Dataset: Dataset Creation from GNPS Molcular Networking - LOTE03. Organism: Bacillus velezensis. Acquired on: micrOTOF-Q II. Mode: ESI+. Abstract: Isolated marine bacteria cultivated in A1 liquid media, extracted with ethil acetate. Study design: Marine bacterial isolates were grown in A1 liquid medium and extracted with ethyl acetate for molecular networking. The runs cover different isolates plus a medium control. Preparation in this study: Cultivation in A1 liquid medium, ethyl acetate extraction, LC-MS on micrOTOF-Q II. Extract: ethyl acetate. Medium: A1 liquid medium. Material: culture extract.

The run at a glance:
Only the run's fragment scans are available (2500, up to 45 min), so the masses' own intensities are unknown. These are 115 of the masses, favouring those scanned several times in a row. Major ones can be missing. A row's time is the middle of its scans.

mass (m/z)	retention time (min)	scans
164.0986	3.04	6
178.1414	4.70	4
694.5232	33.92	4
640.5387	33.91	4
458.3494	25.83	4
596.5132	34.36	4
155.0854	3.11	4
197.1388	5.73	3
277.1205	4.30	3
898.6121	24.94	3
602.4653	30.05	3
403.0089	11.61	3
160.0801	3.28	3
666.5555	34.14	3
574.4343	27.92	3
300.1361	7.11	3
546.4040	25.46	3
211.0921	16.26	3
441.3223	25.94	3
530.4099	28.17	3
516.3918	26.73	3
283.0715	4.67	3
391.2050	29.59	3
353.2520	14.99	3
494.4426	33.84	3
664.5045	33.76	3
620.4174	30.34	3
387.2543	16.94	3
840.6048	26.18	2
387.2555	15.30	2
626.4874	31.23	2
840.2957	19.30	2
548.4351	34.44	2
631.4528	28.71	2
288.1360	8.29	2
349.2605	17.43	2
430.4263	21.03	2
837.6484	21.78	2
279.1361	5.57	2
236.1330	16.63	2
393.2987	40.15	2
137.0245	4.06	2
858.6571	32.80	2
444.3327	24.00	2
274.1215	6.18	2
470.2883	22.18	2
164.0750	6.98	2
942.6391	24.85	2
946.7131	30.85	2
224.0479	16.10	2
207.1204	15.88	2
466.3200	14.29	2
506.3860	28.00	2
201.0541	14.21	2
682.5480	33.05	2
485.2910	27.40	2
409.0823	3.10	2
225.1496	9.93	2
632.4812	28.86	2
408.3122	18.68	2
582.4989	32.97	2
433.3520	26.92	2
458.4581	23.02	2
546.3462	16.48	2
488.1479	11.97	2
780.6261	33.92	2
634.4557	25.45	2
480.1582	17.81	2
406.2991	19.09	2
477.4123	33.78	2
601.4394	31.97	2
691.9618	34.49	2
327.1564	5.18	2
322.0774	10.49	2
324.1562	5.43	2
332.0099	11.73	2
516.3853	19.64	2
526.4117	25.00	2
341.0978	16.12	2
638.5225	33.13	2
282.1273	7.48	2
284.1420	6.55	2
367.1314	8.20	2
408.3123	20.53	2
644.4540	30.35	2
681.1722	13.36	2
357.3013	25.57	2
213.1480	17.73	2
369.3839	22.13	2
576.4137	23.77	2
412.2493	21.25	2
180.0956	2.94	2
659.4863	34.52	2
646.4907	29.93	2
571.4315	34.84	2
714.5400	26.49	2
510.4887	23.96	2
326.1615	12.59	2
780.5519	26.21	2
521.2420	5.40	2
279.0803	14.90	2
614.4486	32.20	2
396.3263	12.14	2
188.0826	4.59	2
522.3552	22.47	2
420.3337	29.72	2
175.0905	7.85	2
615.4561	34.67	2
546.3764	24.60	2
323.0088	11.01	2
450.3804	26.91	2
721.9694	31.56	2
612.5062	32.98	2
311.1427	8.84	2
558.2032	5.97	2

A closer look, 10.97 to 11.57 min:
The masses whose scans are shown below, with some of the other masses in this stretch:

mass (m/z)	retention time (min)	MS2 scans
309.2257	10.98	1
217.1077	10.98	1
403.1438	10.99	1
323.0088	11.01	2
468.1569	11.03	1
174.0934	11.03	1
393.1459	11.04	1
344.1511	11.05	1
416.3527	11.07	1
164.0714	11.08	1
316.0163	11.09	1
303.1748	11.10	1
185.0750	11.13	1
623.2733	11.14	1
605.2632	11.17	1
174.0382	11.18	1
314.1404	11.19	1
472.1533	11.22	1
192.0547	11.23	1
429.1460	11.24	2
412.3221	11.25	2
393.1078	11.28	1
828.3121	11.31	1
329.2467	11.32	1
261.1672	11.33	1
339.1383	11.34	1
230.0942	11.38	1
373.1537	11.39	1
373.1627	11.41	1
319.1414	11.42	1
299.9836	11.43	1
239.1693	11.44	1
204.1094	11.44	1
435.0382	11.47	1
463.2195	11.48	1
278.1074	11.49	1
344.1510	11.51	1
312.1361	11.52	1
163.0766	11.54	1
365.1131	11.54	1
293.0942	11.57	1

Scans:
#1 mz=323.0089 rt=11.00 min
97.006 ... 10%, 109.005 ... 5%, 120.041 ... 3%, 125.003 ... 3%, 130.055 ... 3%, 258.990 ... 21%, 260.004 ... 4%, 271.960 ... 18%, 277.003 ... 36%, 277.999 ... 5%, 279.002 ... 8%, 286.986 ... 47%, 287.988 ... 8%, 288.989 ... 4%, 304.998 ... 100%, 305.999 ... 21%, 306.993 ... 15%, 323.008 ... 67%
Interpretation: Mass differences fit H2O to 304.998, 2 H2O to 286.986, CH2O2 to 277.003. No confident formula. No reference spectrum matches.

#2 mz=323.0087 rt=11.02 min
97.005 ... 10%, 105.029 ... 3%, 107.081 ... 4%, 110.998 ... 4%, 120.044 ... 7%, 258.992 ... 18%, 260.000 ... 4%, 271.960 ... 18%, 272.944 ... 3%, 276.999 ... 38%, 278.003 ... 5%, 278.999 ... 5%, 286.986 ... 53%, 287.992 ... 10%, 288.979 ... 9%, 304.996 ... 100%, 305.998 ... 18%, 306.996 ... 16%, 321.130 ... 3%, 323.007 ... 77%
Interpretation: Mass differences fit H2O to 304.996, 2 H2O to 286.986, CH2O2 + H2O to 258.992. No confident formula. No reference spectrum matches.

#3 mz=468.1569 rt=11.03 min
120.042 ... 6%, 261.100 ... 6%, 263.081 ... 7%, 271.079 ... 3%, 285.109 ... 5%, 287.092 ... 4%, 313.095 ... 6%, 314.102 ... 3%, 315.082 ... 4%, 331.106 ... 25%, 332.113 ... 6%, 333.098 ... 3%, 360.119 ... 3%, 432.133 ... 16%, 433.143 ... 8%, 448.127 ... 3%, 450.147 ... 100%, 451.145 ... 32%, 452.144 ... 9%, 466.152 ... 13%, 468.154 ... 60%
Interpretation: Mass differences fit H2O to 450.147, 2 H2O to 432.133. No confident formula. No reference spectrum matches.

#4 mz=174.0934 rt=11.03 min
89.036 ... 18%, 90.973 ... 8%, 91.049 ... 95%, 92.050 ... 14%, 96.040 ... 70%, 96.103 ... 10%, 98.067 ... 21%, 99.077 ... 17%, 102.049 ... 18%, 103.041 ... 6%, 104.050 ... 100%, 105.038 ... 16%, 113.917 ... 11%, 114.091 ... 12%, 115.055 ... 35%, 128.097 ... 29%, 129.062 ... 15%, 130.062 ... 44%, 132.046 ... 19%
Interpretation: Mass differences fit C3H6 to 132.046. Small ions: 115.055 C9H7+, 104.050 C7H6N+. No confident formula. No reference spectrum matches.

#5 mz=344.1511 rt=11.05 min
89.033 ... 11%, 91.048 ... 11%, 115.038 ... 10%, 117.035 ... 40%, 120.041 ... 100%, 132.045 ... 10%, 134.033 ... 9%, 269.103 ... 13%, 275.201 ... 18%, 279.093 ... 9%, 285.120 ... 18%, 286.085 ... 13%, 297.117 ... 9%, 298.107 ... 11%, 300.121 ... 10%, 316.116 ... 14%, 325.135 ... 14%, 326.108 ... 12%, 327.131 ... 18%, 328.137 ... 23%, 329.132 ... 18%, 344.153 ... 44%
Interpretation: C19H22NO5+; most likely C19H21NO5 as [M+H]+. No structure assigned.

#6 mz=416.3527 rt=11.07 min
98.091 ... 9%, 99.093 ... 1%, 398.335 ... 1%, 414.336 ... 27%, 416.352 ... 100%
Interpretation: The ion is C27H46NO2+.

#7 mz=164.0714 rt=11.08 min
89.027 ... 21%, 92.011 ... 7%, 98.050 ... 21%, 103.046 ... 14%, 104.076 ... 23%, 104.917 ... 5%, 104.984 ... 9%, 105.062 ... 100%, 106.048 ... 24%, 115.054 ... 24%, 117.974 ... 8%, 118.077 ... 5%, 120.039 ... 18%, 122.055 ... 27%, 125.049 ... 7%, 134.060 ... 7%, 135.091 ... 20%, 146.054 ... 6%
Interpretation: C9H10NO2+; most likely C9H9NO2 as [M+H]+. No structure assigned. Much of the strong signal is not assigned to this ion.

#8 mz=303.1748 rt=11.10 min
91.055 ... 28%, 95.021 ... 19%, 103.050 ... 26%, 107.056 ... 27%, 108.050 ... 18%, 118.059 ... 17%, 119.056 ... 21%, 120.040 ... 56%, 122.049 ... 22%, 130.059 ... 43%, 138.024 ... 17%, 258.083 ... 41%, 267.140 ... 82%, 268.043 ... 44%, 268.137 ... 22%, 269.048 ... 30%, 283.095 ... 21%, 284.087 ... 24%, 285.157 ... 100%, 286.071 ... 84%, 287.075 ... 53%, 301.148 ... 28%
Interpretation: Mass differences fit H2O + NH3 to 268.137. Small ions: 103.050 C3H7N2O2+, 91.055 C7H7+. Commonly read as 91.055 (benzyl or tropylium), though other structures fit. No confident formula. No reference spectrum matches.

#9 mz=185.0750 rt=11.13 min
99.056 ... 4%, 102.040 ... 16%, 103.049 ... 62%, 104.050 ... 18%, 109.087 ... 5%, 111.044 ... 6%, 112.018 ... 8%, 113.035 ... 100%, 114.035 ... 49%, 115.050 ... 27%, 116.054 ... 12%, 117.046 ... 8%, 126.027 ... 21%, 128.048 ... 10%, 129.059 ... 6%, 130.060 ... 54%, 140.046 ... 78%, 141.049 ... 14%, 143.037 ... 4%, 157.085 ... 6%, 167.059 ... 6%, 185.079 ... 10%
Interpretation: No confident formula. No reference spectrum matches.

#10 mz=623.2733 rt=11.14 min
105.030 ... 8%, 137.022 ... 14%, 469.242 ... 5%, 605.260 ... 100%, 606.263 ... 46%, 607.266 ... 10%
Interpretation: Mass differences fit H2O to 605.260. Formula candidates: C33H40FN4O5S+ 0.90; C30H38F3N4O7+ 0.10. Top candidate: [M+H]+ of C33H39FN4O5S. Under C33H40FN4O5S+: assigned ions: 605.260 C33H38FN4O4S+, 105.030 C2H5N2O3+. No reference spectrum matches.

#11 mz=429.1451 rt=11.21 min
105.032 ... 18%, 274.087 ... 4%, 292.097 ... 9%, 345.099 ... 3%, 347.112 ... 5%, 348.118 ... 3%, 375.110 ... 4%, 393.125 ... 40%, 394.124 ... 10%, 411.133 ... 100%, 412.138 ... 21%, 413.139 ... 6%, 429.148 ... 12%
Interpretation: C25H21N2O5+; most likely C25H20N2O5 as [M+H]+. No structure assigned. (p = 0.80).
Peaks:
  274.087 = C18H12NO2+
  292.097 = C18H14NO3+
  393.125 = C25H17N2O3+ (loss of 2 H2O)
  411.133 = C25H19N2O4+ (loss of H2O)
  429.148 = C25H21N2O5+ (precursor)

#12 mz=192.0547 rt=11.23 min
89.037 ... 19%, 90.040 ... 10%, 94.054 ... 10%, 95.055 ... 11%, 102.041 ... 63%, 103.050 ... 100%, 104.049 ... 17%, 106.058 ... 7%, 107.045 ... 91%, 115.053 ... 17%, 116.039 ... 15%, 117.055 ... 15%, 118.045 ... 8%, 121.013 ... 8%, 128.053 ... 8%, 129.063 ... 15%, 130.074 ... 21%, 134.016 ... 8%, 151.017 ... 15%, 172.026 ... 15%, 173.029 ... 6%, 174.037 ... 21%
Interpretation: Small ions: 117.055 C5H9O3+. No confident formula. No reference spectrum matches.

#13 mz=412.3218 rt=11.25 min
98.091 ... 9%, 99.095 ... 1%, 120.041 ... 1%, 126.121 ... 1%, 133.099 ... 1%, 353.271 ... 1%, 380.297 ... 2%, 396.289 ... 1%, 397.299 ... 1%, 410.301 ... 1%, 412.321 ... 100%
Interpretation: The ion is C27H42NO2+.

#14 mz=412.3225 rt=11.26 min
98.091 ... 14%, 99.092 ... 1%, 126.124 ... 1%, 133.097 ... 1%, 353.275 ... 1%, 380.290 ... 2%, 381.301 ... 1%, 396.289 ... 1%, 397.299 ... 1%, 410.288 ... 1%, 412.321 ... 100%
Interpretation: Ion formula probably C27H42NO2+. This scan alone may not settle the call.

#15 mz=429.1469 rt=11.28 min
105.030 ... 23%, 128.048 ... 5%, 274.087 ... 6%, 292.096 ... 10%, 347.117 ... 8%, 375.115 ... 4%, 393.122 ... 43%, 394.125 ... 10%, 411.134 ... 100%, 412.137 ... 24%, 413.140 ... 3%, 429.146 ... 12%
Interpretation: C25H21N2O5+; most likely C25H20N2O5 as [M+H]+. No structure assigned. (p = 0.80).
Peaks:
  105.030 = C2H5N2O3+
  274.087 = C18H12NO2+
  292.096 = C18H14NO3+
  347.117 = C24H15N2O+
  375.115 = C25H15N2O2+ (loss of 3 H2O)
  393.122 = C25H17N2O3+ (loss of 2 H2O)
  411.134 = C25H19N2O4+ (loss of H2O)
  429.146 = C25H21N2O5+ (precursor)

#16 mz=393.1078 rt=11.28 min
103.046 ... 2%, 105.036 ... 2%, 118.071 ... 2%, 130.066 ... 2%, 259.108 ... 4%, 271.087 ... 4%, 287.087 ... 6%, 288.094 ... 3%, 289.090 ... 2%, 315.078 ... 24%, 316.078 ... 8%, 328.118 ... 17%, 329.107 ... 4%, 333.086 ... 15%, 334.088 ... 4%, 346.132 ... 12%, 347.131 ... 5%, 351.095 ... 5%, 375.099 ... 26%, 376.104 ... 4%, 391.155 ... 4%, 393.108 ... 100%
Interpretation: Mass differences fit C2H2O to 351.095, C2H4O2 to 333.086. Small ions: 130.066 C9H8N+. Formula candidates: C19H19F2N2O3S+ 0.49. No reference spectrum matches.

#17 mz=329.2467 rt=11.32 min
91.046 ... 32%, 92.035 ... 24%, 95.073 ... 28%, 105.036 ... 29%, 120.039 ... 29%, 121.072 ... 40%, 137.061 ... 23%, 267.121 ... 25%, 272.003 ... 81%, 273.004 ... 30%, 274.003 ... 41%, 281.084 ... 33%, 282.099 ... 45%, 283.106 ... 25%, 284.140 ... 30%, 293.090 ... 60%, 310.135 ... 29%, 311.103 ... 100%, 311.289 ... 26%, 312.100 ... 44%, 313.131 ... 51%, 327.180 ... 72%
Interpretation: Small ions: 137.061 C8H9O2+. No confident formula. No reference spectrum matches.

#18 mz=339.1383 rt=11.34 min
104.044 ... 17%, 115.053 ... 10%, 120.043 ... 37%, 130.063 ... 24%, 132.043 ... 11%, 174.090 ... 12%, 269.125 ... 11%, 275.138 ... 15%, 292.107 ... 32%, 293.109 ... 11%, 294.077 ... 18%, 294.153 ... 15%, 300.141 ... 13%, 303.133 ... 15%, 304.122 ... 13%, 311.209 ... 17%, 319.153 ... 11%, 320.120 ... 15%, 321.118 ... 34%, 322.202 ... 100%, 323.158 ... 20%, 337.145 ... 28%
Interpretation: No confident formula. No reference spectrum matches.

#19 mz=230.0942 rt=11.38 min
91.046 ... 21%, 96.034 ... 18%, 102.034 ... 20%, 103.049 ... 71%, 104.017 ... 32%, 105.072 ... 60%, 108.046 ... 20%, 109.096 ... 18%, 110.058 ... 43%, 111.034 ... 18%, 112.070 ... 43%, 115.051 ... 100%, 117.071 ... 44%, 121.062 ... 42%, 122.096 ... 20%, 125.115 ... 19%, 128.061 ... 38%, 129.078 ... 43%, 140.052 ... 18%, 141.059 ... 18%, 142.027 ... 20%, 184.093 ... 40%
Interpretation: Small ions: 117.071 C9H9+, 102.034 C7H4N+. No confident formula. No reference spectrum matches.

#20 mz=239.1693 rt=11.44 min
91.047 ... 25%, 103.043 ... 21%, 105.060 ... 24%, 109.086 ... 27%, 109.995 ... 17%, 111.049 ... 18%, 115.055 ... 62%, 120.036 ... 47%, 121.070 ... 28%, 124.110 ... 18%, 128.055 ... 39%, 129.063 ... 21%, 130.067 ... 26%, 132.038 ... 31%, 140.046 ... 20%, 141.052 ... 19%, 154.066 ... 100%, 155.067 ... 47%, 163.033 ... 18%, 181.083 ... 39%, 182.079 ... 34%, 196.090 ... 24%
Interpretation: No confident formula. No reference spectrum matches.

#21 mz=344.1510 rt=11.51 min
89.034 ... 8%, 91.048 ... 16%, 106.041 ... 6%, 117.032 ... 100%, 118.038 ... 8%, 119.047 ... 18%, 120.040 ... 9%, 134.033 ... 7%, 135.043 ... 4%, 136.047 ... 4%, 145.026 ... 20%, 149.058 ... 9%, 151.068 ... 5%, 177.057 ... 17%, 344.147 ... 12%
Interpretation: Ion formula probably C19H22NO5+. This scan alone may not settle the call. Much of the strong signal is not assigned to this ion.

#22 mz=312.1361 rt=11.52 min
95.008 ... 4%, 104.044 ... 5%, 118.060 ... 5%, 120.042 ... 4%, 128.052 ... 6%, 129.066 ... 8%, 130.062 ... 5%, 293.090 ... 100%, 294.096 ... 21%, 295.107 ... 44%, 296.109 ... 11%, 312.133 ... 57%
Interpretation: C17H18N3O3+; most likely C17H17N3O3 as [M+H]+. No structure assigned. Much of the strong signal is not assigned to this ion.

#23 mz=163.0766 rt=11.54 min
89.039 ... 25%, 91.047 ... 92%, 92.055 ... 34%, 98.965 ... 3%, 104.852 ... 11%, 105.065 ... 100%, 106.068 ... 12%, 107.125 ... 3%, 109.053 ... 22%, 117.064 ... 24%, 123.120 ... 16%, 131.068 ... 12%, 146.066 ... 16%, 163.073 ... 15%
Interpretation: Small ions: 89.039 C7H5+. No confident formula. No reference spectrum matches.

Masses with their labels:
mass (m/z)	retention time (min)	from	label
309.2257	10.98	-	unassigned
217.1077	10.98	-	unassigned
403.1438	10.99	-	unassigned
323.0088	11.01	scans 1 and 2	unassigned
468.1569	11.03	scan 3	unassigned
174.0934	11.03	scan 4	unassigned
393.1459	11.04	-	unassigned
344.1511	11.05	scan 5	probably C19H21NO5 [M+H]+
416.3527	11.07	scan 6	probably C27H46NO2+
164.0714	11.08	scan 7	probably C9H9NO2 [M+H]+ (the spectrum may be mixed)
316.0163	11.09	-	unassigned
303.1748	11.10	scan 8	unassigned
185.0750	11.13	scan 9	unassigned
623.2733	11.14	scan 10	unassigned
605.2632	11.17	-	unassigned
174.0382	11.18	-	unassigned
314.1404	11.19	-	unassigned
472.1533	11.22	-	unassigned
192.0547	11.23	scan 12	unassigned
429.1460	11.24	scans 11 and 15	probably C25H20N2O5 [M+H]+
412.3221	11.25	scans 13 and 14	probably C27H42NO2+
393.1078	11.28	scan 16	unassigned
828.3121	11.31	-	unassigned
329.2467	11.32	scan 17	unassigned
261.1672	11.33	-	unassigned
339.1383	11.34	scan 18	unassigned
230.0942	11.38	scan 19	unassigned
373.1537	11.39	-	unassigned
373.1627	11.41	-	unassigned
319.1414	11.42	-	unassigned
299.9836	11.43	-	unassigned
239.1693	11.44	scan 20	unassigned
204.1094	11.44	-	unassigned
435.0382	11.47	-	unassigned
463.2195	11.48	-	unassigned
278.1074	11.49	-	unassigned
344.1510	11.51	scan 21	tentatively C19H22NO5+ (the spectrum may be mixed)
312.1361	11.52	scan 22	probably C17H17N3O3 [M+H]+ (the spectrum may be mixed)
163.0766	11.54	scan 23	unassigned
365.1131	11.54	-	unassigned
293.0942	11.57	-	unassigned